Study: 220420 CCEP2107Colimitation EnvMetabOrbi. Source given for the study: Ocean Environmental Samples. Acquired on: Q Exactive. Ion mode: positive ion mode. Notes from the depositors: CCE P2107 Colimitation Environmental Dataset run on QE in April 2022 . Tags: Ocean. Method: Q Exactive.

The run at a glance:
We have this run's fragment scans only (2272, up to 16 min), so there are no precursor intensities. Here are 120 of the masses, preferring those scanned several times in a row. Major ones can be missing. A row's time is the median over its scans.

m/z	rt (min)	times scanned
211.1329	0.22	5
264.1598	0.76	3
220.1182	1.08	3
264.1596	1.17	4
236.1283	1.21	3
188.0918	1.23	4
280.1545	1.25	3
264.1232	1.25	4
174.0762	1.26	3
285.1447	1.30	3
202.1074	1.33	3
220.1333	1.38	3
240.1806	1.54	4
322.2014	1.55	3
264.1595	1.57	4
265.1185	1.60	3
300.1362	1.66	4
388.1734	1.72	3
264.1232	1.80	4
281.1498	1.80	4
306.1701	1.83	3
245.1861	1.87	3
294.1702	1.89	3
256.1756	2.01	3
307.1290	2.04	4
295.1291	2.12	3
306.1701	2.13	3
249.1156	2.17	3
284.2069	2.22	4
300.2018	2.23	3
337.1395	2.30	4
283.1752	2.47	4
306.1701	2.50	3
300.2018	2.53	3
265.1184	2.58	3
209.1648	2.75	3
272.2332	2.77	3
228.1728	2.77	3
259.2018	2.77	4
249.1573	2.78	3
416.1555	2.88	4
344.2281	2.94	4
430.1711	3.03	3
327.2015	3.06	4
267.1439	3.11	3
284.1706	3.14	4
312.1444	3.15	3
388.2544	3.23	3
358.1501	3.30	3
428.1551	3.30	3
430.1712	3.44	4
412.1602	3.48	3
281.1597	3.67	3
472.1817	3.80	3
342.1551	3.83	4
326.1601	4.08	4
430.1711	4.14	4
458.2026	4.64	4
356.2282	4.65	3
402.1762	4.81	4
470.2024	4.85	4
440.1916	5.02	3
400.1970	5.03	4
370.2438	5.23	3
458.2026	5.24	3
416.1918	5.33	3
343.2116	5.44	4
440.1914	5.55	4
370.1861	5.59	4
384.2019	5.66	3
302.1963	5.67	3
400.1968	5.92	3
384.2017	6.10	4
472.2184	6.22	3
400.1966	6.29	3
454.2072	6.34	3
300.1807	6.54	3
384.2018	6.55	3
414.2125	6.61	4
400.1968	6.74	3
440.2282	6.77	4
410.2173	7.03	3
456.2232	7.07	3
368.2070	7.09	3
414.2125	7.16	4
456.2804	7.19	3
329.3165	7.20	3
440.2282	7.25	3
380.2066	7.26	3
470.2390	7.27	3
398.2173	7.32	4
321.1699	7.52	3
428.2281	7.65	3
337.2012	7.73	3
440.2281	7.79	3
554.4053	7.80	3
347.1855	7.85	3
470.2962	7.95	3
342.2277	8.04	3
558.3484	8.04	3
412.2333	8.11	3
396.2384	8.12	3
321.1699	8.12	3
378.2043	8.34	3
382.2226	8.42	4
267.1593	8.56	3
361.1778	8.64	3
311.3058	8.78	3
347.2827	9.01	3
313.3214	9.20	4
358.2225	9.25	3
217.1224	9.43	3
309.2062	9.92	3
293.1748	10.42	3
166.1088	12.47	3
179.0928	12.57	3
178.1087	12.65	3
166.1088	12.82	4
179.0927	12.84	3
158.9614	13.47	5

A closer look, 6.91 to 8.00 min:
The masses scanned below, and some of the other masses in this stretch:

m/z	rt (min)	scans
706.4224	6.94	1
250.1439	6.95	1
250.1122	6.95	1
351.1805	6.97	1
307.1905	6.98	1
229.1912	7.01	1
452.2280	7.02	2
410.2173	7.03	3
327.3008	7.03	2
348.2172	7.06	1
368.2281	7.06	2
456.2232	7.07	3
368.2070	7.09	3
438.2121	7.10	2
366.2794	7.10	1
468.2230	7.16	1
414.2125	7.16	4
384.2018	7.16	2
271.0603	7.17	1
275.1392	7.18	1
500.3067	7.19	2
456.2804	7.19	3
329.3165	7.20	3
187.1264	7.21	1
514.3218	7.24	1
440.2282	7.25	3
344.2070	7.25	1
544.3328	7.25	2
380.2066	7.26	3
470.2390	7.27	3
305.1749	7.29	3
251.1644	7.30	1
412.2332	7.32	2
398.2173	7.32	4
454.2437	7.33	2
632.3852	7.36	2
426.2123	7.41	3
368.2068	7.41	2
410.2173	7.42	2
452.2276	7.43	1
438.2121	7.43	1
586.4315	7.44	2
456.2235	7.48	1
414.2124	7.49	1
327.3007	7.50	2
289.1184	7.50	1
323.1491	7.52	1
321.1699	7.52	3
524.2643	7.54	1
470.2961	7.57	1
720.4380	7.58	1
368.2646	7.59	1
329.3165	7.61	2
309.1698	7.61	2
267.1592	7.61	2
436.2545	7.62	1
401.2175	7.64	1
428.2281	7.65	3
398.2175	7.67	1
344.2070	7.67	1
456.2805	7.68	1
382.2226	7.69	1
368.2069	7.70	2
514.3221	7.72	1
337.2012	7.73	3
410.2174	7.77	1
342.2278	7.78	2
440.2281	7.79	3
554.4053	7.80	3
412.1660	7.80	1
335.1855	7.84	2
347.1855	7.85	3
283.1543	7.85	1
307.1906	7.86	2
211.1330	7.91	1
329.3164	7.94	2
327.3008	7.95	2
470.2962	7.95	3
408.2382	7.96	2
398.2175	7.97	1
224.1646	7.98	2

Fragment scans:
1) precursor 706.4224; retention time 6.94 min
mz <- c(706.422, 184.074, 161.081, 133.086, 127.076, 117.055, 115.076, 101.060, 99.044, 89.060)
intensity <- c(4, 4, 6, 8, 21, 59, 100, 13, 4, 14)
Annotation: Likely formula C31H60O16 ([M+NH4]+, ion C31H64NO16+). (p = 0.92)

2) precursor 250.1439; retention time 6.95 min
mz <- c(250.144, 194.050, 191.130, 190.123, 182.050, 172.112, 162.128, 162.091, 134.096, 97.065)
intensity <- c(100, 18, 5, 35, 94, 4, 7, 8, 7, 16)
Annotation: Mass differences fit C2H4O2 to 190.123. The ion is C14H20NO3+.

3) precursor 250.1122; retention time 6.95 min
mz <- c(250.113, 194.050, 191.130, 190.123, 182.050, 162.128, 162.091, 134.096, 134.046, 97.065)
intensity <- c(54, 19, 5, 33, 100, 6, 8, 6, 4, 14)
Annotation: Mass differences fit C4H8 to 194.050, C5H8 to 182.050. [M+H]+ of C11H15N5S, probably N-(3-methylbut-2-enyl)-2-methylsulfanyl-7H-purin-6-amine, CSc1nc(NCC=C(C)C)c2[nH]cnc2n1. (p = 0.75).
Possible structures for C11H15N5S [M+H]+ (probability):
- N-(3-methylbut-2-enyl)-2-methylsulfanyl-7H-purin-6-amine, CSc1nc(NCC=C(C)C)c2[nH]cnc2n1 (0.75)
- other (0.25)

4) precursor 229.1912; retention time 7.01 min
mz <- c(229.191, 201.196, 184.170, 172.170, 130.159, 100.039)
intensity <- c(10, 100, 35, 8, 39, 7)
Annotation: Likely formula C12H24N2O2 ([M+H]+, ion C12H25N2O2+). (p = 0.76)

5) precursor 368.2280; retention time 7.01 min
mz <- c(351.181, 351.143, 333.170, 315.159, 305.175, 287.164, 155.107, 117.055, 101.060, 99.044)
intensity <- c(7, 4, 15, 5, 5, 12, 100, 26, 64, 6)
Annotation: Likely formula C16H30O8 ([M+NH4]+, ion C16H34NO8+). (p = 0.88)

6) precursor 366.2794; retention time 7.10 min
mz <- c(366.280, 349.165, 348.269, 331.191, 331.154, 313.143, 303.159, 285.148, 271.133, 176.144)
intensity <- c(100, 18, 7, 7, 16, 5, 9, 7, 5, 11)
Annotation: Mass differences fit H2O to 348.269. Formula: undetermined. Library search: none.

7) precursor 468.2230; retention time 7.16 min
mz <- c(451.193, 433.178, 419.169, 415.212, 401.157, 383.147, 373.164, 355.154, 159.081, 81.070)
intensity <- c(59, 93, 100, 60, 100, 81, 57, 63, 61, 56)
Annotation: Likely formula C23H30O9 ([M+NH4]+, ion C23H34NO9+). (p = 0.97)

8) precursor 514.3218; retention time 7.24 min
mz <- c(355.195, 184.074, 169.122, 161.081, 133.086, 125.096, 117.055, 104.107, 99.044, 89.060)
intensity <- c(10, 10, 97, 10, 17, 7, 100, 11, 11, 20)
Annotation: Likely formula C23H44O11 ([M+NH4]+, ion C23H48NO11+). (p = 0.96)

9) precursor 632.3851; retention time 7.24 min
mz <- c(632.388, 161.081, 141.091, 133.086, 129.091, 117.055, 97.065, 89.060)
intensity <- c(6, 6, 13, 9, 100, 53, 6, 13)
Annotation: Likely formula C28H54O14 ([M+NH4]+, ion C28H58NO14+). (p = 0.98)

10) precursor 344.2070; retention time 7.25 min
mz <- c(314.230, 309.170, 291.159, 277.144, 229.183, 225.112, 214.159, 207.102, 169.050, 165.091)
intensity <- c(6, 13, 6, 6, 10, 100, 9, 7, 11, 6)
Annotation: Likely formula C17H26O6 ([M+NH4]+, ion C17H30NO6+). (p = 0.97)

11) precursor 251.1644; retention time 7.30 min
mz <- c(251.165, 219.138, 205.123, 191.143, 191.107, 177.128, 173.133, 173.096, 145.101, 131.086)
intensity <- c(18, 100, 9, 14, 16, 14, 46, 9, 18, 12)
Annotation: Level 3: related to the [M+H]+ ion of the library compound, CC(C(=O)O)=C1CCC2(C)CCC(=O)C(C)C2C1=O, with +H2 -O (-13.9793 Da). So [M+H]+ of C15H22O3. Reads as a carbonyl reduced to CH2. The formula is firmer than the structure.

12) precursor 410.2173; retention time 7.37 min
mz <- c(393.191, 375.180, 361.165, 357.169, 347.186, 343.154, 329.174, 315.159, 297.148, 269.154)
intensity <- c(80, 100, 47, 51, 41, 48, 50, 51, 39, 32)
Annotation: Likely formula C21H28O7 ([M+NH4]+, ion C21H32NO7+). (p = 0.97)

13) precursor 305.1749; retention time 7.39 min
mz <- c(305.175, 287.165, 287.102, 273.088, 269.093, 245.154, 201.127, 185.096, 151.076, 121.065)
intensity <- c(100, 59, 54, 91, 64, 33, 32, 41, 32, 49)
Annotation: Mass differences fit H2O to 287.165, C2H4O2 to 245.154. The ion is C18H25O4+. (p = 1.00)

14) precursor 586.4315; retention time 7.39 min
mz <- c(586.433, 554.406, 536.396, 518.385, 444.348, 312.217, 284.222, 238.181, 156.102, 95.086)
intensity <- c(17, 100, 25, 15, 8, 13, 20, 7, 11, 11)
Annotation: Mass differences fit CH4O to 554.406. Likely formula C32H59NO8 ([M+H]+, ion C32H60NO8+). (p = 0.85)

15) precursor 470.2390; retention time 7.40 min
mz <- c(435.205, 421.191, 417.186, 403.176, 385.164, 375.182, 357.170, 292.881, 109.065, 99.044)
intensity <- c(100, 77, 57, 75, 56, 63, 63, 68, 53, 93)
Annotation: The ion is C23H36NO9+. (p = 1.00)

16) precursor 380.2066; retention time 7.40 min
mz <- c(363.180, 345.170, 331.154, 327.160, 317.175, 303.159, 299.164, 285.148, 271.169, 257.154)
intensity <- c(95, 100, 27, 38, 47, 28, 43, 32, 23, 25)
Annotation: Likely formula C20H26O6 ([M+NH4]+, ion C20H30NO6+). (p = 0.97)

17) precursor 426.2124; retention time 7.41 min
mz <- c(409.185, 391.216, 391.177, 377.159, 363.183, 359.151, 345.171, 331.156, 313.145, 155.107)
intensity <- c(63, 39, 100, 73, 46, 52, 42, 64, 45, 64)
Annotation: Mass differences fit NH3 to 409.185. Likely formula C21H28O8 ([M+NH4]+, ion C21H32NO8+).

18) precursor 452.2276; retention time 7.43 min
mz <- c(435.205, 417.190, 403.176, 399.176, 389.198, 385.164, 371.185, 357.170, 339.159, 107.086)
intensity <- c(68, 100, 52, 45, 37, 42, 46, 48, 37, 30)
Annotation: Mass differences fit H2O + NH3 to 417.190. Likely formula C23H30O8 ([M+NH4]+, ion C23H34NO8+). (p = 0.94)

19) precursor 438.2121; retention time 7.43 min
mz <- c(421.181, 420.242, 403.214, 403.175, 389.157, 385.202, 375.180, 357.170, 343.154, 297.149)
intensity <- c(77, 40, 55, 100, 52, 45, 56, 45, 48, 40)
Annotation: Likely formula C22H28O8 ([M+NH4]+, ion C22H32NO8+). (p = 0.95)

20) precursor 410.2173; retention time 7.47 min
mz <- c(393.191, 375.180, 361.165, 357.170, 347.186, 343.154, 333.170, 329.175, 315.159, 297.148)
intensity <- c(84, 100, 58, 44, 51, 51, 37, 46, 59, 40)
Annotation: Likely formula C21H28O7 ([M+NH4]+, ion C21H32NO7+). (p = 0.96)

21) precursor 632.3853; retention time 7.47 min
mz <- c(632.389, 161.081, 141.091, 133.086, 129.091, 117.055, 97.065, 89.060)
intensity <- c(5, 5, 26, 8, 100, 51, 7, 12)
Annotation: Likely formula C28H54O14 ([M+NH4]+, ion C28H58NO14+). (p = 0.98) Likely class: Carboxylic acids and derivatives.

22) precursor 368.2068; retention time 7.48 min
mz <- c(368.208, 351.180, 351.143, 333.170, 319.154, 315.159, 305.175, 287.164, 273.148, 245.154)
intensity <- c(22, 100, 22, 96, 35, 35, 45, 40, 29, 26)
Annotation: Likely formula C19H26O6 ([M+NH4]+, ion C19H30NO6+). (p = 0.96)

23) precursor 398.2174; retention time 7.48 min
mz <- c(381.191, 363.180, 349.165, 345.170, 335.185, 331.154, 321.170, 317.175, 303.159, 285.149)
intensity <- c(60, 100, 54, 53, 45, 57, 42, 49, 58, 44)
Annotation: Likely formula C20H28O7 ([M+NH4]+, ion C20H32NO7+). (p = 0.98)

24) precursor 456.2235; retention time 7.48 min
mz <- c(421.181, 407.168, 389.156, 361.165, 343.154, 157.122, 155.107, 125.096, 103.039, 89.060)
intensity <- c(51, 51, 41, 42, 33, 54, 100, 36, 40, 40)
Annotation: The ion is C22H34NO9+. (p = 1.00)

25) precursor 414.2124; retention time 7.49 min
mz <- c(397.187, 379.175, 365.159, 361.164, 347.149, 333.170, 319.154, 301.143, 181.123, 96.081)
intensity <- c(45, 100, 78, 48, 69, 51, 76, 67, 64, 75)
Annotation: The ion is C20H32NO8+. (p = 1.00)

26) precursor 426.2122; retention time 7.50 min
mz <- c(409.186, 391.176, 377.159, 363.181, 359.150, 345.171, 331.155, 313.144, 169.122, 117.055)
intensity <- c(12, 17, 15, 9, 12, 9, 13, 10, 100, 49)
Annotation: Likely formula C21H28O8 ([M+NH4]+, ion C21H32NO8+). (p = 0.97)

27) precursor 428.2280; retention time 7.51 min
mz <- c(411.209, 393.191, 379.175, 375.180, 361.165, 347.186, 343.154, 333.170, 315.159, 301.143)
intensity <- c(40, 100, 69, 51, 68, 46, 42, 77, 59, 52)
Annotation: Likely formula C21H30O8 ([M+NH4]+, ion C21H34NO8+). (p = 0.96)

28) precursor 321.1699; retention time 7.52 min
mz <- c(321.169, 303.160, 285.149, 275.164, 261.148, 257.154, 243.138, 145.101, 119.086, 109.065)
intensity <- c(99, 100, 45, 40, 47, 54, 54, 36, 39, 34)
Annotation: The ion is C18H25O5+. (p = 1.00)

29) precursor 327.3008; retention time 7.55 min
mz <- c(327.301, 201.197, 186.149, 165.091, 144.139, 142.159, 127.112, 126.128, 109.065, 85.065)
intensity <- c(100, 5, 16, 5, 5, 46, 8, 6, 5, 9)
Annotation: Tentative composition C19H39N2O2+. (p = 0.80)

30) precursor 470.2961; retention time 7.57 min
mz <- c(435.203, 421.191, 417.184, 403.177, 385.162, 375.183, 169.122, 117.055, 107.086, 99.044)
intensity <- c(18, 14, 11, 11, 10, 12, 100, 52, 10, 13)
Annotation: Likely formula C21H40O10 ([M+NH4]+, ion C21H44NO10+). A better scan would help confirm this. (p = 0.92)

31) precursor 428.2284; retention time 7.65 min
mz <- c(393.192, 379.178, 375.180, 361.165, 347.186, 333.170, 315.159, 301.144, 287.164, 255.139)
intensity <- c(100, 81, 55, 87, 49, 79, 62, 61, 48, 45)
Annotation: Mass differences fit H2O + NH3 to 393.192. Likely formula C21H30O8 ([M+NH4]+, ion C21H34NO8+). (p = 0.95)

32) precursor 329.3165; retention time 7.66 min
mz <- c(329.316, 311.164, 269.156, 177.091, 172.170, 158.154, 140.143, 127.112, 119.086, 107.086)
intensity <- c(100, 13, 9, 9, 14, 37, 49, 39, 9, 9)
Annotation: Tentative composition C19H41N2O2+. (p = 0.52)

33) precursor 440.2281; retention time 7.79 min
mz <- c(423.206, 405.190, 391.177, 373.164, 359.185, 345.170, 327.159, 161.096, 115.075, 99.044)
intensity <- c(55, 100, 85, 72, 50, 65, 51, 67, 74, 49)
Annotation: Likely formula C22H30O8 ([M+NH4]+, ion C22H34NO8+). (p = 0.95)

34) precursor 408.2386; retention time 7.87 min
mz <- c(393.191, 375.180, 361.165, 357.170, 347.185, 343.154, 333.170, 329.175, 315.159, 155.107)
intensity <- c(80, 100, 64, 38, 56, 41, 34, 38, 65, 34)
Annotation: Tentative composition C22H34NO6+. (p = 0.67)

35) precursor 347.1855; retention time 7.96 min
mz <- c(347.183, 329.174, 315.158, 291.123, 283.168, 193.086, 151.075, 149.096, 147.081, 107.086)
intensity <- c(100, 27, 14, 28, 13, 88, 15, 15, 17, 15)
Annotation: Mass differences fit C4H8 to 291.123, CH2O2 + H2O to 283.168. Fragments with one fitting formula: 151.075 C9H11O2+, 149.096 C10H13O+, 107.086 C8H11+. Formula: undetermined. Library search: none.

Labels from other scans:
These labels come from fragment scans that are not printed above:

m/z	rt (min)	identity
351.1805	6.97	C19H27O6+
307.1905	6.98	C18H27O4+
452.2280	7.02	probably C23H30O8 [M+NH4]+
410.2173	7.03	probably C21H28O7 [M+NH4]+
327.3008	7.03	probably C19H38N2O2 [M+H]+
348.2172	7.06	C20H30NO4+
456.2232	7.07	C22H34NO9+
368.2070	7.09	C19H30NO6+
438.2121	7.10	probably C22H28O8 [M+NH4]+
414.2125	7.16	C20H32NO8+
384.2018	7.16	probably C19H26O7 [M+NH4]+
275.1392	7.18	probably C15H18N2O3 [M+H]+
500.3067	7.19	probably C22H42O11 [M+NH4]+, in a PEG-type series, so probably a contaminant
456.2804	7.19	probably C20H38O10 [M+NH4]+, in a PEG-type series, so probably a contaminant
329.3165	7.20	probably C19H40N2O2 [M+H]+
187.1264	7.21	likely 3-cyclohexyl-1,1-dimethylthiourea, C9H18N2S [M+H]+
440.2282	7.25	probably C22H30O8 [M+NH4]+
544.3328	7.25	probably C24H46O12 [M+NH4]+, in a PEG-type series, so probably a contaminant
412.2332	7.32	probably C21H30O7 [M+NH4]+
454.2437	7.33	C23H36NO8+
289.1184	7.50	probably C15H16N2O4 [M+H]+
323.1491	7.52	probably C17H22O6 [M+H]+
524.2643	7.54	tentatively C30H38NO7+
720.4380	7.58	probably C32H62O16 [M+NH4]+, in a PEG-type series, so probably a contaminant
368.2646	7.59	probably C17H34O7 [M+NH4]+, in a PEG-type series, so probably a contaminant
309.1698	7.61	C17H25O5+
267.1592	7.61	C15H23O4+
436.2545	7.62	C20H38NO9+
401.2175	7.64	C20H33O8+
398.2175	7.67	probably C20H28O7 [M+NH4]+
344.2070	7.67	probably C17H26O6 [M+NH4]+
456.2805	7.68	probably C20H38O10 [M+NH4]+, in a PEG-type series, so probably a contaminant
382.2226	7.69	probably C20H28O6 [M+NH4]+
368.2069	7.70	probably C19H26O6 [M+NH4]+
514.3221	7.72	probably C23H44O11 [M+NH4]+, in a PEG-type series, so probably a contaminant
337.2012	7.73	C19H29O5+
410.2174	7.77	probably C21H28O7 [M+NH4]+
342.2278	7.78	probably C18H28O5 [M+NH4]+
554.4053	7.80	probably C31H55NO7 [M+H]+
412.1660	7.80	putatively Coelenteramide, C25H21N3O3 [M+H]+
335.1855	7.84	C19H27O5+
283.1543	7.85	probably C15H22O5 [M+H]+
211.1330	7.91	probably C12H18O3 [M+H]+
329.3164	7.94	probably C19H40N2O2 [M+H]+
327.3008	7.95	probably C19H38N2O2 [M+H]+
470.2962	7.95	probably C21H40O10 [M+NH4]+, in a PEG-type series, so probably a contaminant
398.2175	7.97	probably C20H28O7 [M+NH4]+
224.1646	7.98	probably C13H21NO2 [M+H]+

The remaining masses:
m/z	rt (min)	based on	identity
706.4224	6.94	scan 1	probably C31H60O16 [M+NH4]+
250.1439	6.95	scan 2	probably C14H20NO3+
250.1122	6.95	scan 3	likely N-(3-methylbut-2-enyl)-2-methylsulfanyl-7H-purin-6-amine, C11H15N5S [M+H]+
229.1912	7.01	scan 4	probably C12H24N2O2 [M+H]+
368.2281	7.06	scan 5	probably C16H30O8 [M+NH4]+, in a PEG-type series, so probably a contaminant
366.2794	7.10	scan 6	unassigned
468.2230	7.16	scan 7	probably C23H30O9 [M+NH4]+
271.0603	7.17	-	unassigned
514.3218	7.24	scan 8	probably C23H44O11 [M+NH4]+, in a PEG-type series, so probably a contaminant
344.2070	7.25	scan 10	probably C17H26O6 [M+NH4]+
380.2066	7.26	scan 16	probably C20H26O6 [M+NH4]+
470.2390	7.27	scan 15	C23H36NO9+
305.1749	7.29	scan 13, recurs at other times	C18H25O4+ (perhaps background, or a peak's tail)
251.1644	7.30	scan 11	probably C15H22O3 [M+H]+
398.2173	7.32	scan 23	probably C20H28O7 [M+NH4]+
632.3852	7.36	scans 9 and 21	probably C28H54O14 [M+NH4]+, in a PEG-type series, so probably a contaminant
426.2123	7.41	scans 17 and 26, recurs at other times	probably C21H28O8 [M+NH4]+ (perhaps background, or a peak's tail)
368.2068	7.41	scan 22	probably C19H26O6 [M+NH4]+
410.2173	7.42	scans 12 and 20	probably C21H28O7 [M+NH4]+
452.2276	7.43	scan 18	probably C23H30O8 [M+NH4]+
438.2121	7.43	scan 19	probably C22H28O8 [M+NH4]+
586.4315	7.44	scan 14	probably C32H59NO8 [M+H]+
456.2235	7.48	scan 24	C22H34NO9+
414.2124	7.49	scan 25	C20H32NO8+
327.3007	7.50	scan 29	tentatively C19H39N2O2+
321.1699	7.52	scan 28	C18H25O5+
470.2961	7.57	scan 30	probably C21H40O10 [M+NH4]+, in a PEG-type series, so probably a contaminant
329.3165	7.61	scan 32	tentatively C19H41N2O2+
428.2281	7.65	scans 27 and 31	probably C21H30O8 [M+NH4]+
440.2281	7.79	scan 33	probably C22H30O8 [M+NH4]+
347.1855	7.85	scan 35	unassigned
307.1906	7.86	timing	probably [M+H-H2O]+ of the molecule that gives 342.2278 (C18H28O5)
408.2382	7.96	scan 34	tentatively C22H34NO6+

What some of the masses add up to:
- At 7.78 min, 2 masses probably come from one molecule, C18H28O5: 342.2278 [M+NH4]+ and 307.1906 [M+H-H2O]+.